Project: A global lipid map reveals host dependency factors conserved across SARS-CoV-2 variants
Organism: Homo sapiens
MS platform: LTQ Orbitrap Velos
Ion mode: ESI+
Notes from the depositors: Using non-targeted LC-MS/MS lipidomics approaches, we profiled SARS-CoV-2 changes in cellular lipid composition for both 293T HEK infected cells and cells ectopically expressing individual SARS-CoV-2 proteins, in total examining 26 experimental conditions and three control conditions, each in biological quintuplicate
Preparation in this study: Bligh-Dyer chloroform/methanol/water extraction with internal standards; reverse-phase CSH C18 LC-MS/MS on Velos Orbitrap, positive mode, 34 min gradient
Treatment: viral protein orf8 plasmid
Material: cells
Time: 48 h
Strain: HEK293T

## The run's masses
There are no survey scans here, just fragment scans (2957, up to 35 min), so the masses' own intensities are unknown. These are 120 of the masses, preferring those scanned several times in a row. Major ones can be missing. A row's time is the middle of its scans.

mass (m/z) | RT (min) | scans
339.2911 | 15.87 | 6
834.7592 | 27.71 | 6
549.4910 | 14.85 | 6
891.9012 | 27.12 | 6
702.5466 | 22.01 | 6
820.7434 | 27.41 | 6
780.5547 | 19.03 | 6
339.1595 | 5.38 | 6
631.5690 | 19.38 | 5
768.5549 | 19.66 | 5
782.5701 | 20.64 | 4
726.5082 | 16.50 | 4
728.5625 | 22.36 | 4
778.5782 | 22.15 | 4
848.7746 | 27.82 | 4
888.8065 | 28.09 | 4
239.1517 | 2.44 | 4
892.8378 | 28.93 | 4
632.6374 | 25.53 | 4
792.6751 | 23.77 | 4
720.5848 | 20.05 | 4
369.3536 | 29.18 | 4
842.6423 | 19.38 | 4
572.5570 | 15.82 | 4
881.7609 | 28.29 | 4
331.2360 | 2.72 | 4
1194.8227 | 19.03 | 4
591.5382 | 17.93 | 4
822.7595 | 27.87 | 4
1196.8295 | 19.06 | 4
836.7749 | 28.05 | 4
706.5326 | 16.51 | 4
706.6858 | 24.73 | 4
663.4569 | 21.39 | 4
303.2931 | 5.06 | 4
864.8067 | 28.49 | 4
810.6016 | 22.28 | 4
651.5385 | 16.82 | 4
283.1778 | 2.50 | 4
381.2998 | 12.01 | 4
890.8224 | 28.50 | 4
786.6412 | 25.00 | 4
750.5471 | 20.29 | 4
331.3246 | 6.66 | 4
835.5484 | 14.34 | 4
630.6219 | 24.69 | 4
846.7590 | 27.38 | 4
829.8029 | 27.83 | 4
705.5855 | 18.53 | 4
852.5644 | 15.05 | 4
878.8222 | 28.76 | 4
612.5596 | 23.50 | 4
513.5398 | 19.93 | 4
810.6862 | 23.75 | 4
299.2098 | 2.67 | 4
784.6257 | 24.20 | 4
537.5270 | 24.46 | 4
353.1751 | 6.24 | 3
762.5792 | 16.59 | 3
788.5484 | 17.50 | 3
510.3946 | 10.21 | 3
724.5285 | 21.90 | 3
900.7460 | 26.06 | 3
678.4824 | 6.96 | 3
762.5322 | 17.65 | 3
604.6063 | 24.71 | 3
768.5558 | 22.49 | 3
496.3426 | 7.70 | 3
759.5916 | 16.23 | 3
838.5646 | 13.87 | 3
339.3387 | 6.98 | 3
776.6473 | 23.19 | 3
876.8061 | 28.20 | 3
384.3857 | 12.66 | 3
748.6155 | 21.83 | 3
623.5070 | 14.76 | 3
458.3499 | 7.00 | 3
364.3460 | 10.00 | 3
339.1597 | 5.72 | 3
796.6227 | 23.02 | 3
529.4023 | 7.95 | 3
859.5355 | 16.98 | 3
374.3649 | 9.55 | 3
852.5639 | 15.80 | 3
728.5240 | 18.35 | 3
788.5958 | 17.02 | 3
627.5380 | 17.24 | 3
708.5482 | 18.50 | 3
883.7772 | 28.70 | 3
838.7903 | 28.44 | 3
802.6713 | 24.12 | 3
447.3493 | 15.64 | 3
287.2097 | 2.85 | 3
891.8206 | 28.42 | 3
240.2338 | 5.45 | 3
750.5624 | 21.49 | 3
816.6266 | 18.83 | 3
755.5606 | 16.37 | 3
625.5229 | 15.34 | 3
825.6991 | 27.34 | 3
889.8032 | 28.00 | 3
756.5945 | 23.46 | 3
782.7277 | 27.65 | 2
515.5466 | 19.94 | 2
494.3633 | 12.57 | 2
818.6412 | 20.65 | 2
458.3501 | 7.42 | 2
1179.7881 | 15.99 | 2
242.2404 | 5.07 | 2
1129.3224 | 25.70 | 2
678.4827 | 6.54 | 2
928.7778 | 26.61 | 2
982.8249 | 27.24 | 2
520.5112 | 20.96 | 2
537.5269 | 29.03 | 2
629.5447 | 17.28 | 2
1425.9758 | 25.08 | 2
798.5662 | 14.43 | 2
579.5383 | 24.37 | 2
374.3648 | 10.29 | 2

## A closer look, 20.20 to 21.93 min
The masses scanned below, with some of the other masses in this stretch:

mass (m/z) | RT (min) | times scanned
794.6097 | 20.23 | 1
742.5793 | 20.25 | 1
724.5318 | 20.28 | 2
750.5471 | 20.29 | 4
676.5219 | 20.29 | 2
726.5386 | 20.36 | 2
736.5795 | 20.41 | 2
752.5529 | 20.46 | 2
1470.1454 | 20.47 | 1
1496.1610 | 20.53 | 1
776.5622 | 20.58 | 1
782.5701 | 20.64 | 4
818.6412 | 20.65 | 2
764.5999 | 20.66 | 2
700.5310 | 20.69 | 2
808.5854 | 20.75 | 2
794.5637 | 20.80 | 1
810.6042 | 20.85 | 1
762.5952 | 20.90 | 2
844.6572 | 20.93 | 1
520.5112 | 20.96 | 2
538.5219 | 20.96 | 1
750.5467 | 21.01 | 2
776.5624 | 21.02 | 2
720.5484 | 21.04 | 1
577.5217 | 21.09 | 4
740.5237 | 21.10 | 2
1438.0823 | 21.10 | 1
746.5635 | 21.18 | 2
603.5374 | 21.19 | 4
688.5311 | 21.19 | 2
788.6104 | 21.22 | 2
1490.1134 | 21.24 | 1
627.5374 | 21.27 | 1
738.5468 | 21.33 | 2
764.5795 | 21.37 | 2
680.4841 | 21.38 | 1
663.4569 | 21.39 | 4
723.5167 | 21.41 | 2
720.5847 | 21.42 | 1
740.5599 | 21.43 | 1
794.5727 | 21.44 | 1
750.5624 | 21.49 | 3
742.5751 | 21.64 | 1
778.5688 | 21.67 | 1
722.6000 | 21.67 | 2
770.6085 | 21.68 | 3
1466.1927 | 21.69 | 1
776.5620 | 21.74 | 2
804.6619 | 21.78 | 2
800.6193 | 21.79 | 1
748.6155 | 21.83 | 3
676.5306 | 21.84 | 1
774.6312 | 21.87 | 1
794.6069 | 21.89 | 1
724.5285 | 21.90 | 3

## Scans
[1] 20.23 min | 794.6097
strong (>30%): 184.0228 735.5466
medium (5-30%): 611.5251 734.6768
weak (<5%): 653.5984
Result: Ion formula probably C46H85NO7P+. This scan alone may not settle the call.

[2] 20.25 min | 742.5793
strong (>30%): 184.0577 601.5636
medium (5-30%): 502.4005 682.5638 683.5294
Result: Ion formula probably C42H81NO7P+. This scan alone may not settle the call.

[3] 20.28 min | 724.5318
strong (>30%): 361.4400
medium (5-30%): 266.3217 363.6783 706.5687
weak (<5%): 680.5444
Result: Ion formula probably C41H75NO7P+. Some main peaks are unassigned, so the spectrum may be mixed.

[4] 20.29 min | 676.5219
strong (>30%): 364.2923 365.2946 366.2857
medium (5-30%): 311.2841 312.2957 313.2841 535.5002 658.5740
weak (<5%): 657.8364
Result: Ion formula probably C37H73NO7P+. The selected precursor is its M+2 isotope peak.

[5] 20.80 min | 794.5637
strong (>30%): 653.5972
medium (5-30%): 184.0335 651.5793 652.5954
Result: Ion formula probably C45H79NO8P+. The selected precursor is its M+2 isotope peak.

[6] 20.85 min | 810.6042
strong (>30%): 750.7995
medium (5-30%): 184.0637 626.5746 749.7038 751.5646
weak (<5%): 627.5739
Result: Ion formula probably C46H85NO8P+. Some main peaks are unassigned, so the spectrum may be mixed.

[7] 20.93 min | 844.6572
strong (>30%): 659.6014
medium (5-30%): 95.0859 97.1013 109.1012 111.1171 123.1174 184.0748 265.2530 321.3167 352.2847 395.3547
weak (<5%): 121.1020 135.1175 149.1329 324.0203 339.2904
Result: By mass alone: 123.1174 C9H15+, 111.1171 C8H15+, 97.1013 C7H13+, 95.0859 C7H11+.

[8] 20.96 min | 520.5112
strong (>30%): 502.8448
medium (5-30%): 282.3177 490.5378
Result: Ion formula probably C34H66NO2+. Some main peaks are unassigned, so the spectrum may be mixed.

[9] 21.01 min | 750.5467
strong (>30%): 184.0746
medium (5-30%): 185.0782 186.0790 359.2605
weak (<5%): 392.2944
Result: Ion formula probably C43H77NO7P+.
Annotated peaks: 359.2605 = C23H35O3+; 184.0746 = C5H15NO4P+

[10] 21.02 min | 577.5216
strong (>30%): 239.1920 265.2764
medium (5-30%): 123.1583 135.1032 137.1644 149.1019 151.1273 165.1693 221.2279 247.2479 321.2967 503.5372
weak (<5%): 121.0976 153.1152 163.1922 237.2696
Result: Ion formula probably C37H69O4+. This scan alone may not settle the call. Some main peaks are unassigned, so the spectrum may be mixed.

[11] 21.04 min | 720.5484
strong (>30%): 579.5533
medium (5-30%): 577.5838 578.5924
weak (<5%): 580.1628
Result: Ion formula probably C39H77NO8P+. The selected precursor is its M+2 isotope peak.

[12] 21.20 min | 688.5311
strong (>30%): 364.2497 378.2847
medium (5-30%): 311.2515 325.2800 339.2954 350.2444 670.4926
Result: Ion formula probably C38H75NO7P+.

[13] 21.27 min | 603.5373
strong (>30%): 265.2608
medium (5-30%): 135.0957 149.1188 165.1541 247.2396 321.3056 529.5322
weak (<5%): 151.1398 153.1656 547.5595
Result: Ion formula probably C39H71O4+. Some main peaks are unassigned, so the spectrum may be mixed.

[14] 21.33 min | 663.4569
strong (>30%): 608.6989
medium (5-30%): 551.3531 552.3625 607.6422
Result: Ion formula C42H64O4P+; adduct and structure open. This scan alone may not settle the call. Some main peaks are unassigned, so the spectrum may be mixed.

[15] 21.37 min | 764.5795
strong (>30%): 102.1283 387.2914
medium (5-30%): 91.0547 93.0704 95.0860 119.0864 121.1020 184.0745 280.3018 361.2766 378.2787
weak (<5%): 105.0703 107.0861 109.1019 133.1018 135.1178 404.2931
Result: By mass alone: 121.1020 C9H13+, 119.0864 C9H11+, 102.1283 C6H16N+, 95.0860 C7H11+, 93.0704 C7H9+, 91.0547 C7H7+.

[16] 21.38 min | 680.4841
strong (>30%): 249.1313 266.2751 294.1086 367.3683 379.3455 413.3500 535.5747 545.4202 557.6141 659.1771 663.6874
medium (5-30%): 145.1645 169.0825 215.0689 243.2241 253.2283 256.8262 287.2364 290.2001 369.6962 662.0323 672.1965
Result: Ion formula probably C42H67NO4P+. This ion alone may not settle the call. Some main peaks are unassigned, so the spectrum may be mixed.

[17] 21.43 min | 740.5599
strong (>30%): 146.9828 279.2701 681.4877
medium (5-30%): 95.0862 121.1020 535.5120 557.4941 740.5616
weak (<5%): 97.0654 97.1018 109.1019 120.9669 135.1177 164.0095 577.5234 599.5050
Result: Ion C40H80NNaO7P+, likely [M+Na]+ of C40H80NO7P; structure open.
Annotated peaks: 740.5616 = C40H80NNaO7P+ (precursor); 681.4877 = C37H71NaO7P+ (C3H9N lost); 557.4941 = C35H66NaO3+ (C5H14NO4P lost); 535.5120 = C35H67O3+; 279.2701 = C19H35O+; 164.0095 = C2H8NNaO4P+; 146.9828 = C2H5NaO4P+; 121.1020 = C9H13+; 109.1019 = C8H13+; 97.0654 = C6H9O+; 95.0862 = C7H11+

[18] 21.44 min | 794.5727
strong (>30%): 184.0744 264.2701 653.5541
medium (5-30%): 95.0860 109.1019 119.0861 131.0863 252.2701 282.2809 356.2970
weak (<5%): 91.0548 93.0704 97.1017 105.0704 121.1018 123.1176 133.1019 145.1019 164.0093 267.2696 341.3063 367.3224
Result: Ion formula probably C45H81NO8P+.
Annotated peaks: 653.5541 = C43H73O4+ (C2H8NO4P lost); 367.3224 = C23H43O3+; 356.2970 = C24H38NO+; 341.3063 = C21H41O3+; 282.2809 = C18H36NO+; 267.2696 = C18H35O+; 264.2701 = C18H34N+; 252.2701 = C17H34N+; 184.0744 = C5H15NO4P+; 131.0863 = C10H11+; 119.0861 = C9H11+; 109.1019 = C8H13+; 95.0860 = C7H11+; 93.0704 = C7H9+; 91.0548 = C7H7+

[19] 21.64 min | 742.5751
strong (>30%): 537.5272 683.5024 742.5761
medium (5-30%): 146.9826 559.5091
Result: Ion C40H82NNaO7P+, likely [M+Na]+ of C40H82NO7P; structure open.
Annotated peaks: 742.5761 = C40H82NNaO7P+ (precursor); 683.5024 = C37H73NaO7P+ (C3H9N lost); 559.5091 = C35H68NaO3+ (C5H14NO4P lost); 537.5272 = C35H69O3+; 146.9826 = C2H5NaO4P+

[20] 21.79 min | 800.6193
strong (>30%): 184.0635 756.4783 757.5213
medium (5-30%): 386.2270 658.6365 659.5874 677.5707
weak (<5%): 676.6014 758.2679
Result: Ion formula C45H87NO8P+; adduct and structure open. This scan alone may not settle the call. Some main peaks are unassigned, so the spectrum may be mixed.

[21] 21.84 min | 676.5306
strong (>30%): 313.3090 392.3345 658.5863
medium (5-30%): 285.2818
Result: Ion formula probably C37H75NO7P+. This scan alone may not settle the call.

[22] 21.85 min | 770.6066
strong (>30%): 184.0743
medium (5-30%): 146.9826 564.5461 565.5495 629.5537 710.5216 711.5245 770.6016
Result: Ion formula probably C42H86NNaO7P+.
Annotated peaks: 770.6016 = C42H86NNaO7P+ (precursor); 146.9826 = C2H5NaO4P+

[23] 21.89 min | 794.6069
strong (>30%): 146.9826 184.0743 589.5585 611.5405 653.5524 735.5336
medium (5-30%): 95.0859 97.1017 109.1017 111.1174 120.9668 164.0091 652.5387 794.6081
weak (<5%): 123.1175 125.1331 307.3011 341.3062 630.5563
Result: Tentatively the lipid PC O-36:2 (C44H86NO7P, [M+Na]+).
Annotated peaks: 794.6081 = C44H86NNaO7P+ (precursor); 735.5336 = C41H77NaO7P+ (C3H9N lost); 611.5405 = C39H72NaO3+ (C5H14NO4P lost); 164.0091 = C2H8NNaO4P+; 146.9826 = C2H5NaO4P+; 125.1331 = C9H17+; 123.1175 = C9H15+; 111.1174 = C8H15+; 109.1017 = C8H13+; 97.1017 = C7H13+; 95.0859 = C7H11+

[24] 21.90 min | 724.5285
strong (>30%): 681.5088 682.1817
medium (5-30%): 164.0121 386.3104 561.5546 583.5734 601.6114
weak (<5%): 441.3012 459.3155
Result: Ion C39H76NNaO7P+, likely [M+Na]+ of C39H76NO7P; structure open. This scan alone may not settle the call.

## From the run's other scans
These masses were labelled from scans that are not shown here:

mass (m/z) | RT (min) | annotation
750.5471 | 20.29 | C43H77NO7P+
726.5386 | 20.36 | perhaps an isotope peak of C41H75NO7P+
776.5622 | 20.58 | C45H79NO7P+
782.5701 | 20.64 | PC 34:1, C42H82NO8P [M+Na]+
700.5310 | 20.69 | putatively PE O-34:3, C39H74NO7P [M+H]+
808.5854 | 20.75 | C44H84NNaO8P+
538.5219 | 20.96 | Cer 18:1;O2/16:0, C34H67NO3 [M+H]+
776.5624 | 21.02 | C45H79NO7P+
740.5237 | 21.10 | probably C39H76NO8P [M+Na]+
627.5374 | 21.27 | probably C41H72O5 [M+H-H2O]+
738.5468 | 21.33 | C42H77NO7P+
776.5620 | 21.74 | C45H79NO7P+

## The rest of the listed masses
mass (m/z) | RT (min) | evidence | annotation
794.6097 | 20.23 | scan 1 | tentatively C46H85NO7P+
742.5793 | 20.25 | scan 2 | tentatively C42H81NO7P+
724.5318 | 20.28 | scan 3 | tentatively C41H75NO7P+ (the spectrum may be mixed)
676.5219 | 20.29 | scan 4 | perhaps an isotope peak of C37H73NO7P+
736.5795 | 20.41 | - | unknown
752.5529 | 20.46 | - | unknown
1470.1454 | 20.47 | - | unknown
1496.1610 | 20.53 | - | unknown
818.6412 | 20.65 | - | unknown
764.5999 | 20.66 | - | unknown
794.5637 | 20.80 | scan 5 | perhaps an isotope peak of C45H79NO8P+
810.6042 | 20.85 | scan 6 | tentatively C46H85NO8P+ (the spectrum may be mixed)
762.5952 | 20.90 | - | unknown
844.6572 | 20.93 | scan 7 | unknown
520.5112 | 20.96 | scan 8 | tentatively C34H66NO2+ (the spectrum may be mixed)
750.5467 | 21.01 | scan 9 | tentatively C43H77NO7P+
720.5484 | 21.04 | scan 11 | perhaps an isotope peak of C39H77NO8P+
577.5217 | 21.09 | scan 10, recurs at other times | tentatively C37H69O4+ (the spectrum may be mixed) (perhaps background, or a peak's tail)
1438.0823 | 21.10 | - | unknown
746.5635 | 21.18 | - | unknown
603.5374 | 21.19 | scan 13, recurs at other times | tentatively C39H71O4+ (the spectrum may be mixed) (perhaps background, or a peak's tail)
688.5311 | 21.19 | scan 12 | tentatively C38H75NO7P+
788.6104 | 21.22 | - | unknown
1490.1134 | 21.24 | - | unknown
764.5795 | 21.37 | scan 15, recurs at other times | unknown (perhaps background, or a peak's tail)
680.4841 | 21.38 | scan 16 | tentatively C42H67NO4P+ (the spectrum may be mixed)
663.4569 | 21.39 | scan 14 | probably C42H64O4P+ (the spectrum may be mixed)
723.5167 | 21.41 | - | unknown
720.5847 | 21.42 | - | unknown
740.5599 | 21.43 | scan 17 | probably C40H80NO7P [M+Na]+
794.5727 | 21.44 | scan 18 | tentatively C45H81NO8P+
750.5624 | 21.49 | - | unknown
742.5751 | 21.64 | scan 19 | probably C40H82NO7P [M+Na]+
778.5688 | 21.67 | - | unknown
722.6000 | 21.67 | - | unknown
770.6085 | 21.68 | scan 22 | tentatively C42H86NNaO7P+
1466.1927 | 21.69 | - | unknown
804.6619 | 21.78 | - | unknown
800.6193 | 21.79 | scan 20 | probably C45H87NO8P+ (the spectrum may be mixed)
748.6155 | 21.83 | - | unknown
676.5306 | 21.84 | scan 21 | tentatively C37H75NO7P+
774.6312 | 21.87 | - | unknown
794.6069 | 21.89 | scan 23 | tentatively PC O-36:2, C44H86NO7P [M+Na]+
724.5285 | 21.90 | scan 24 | probably C39H76NO7P [M+Na]+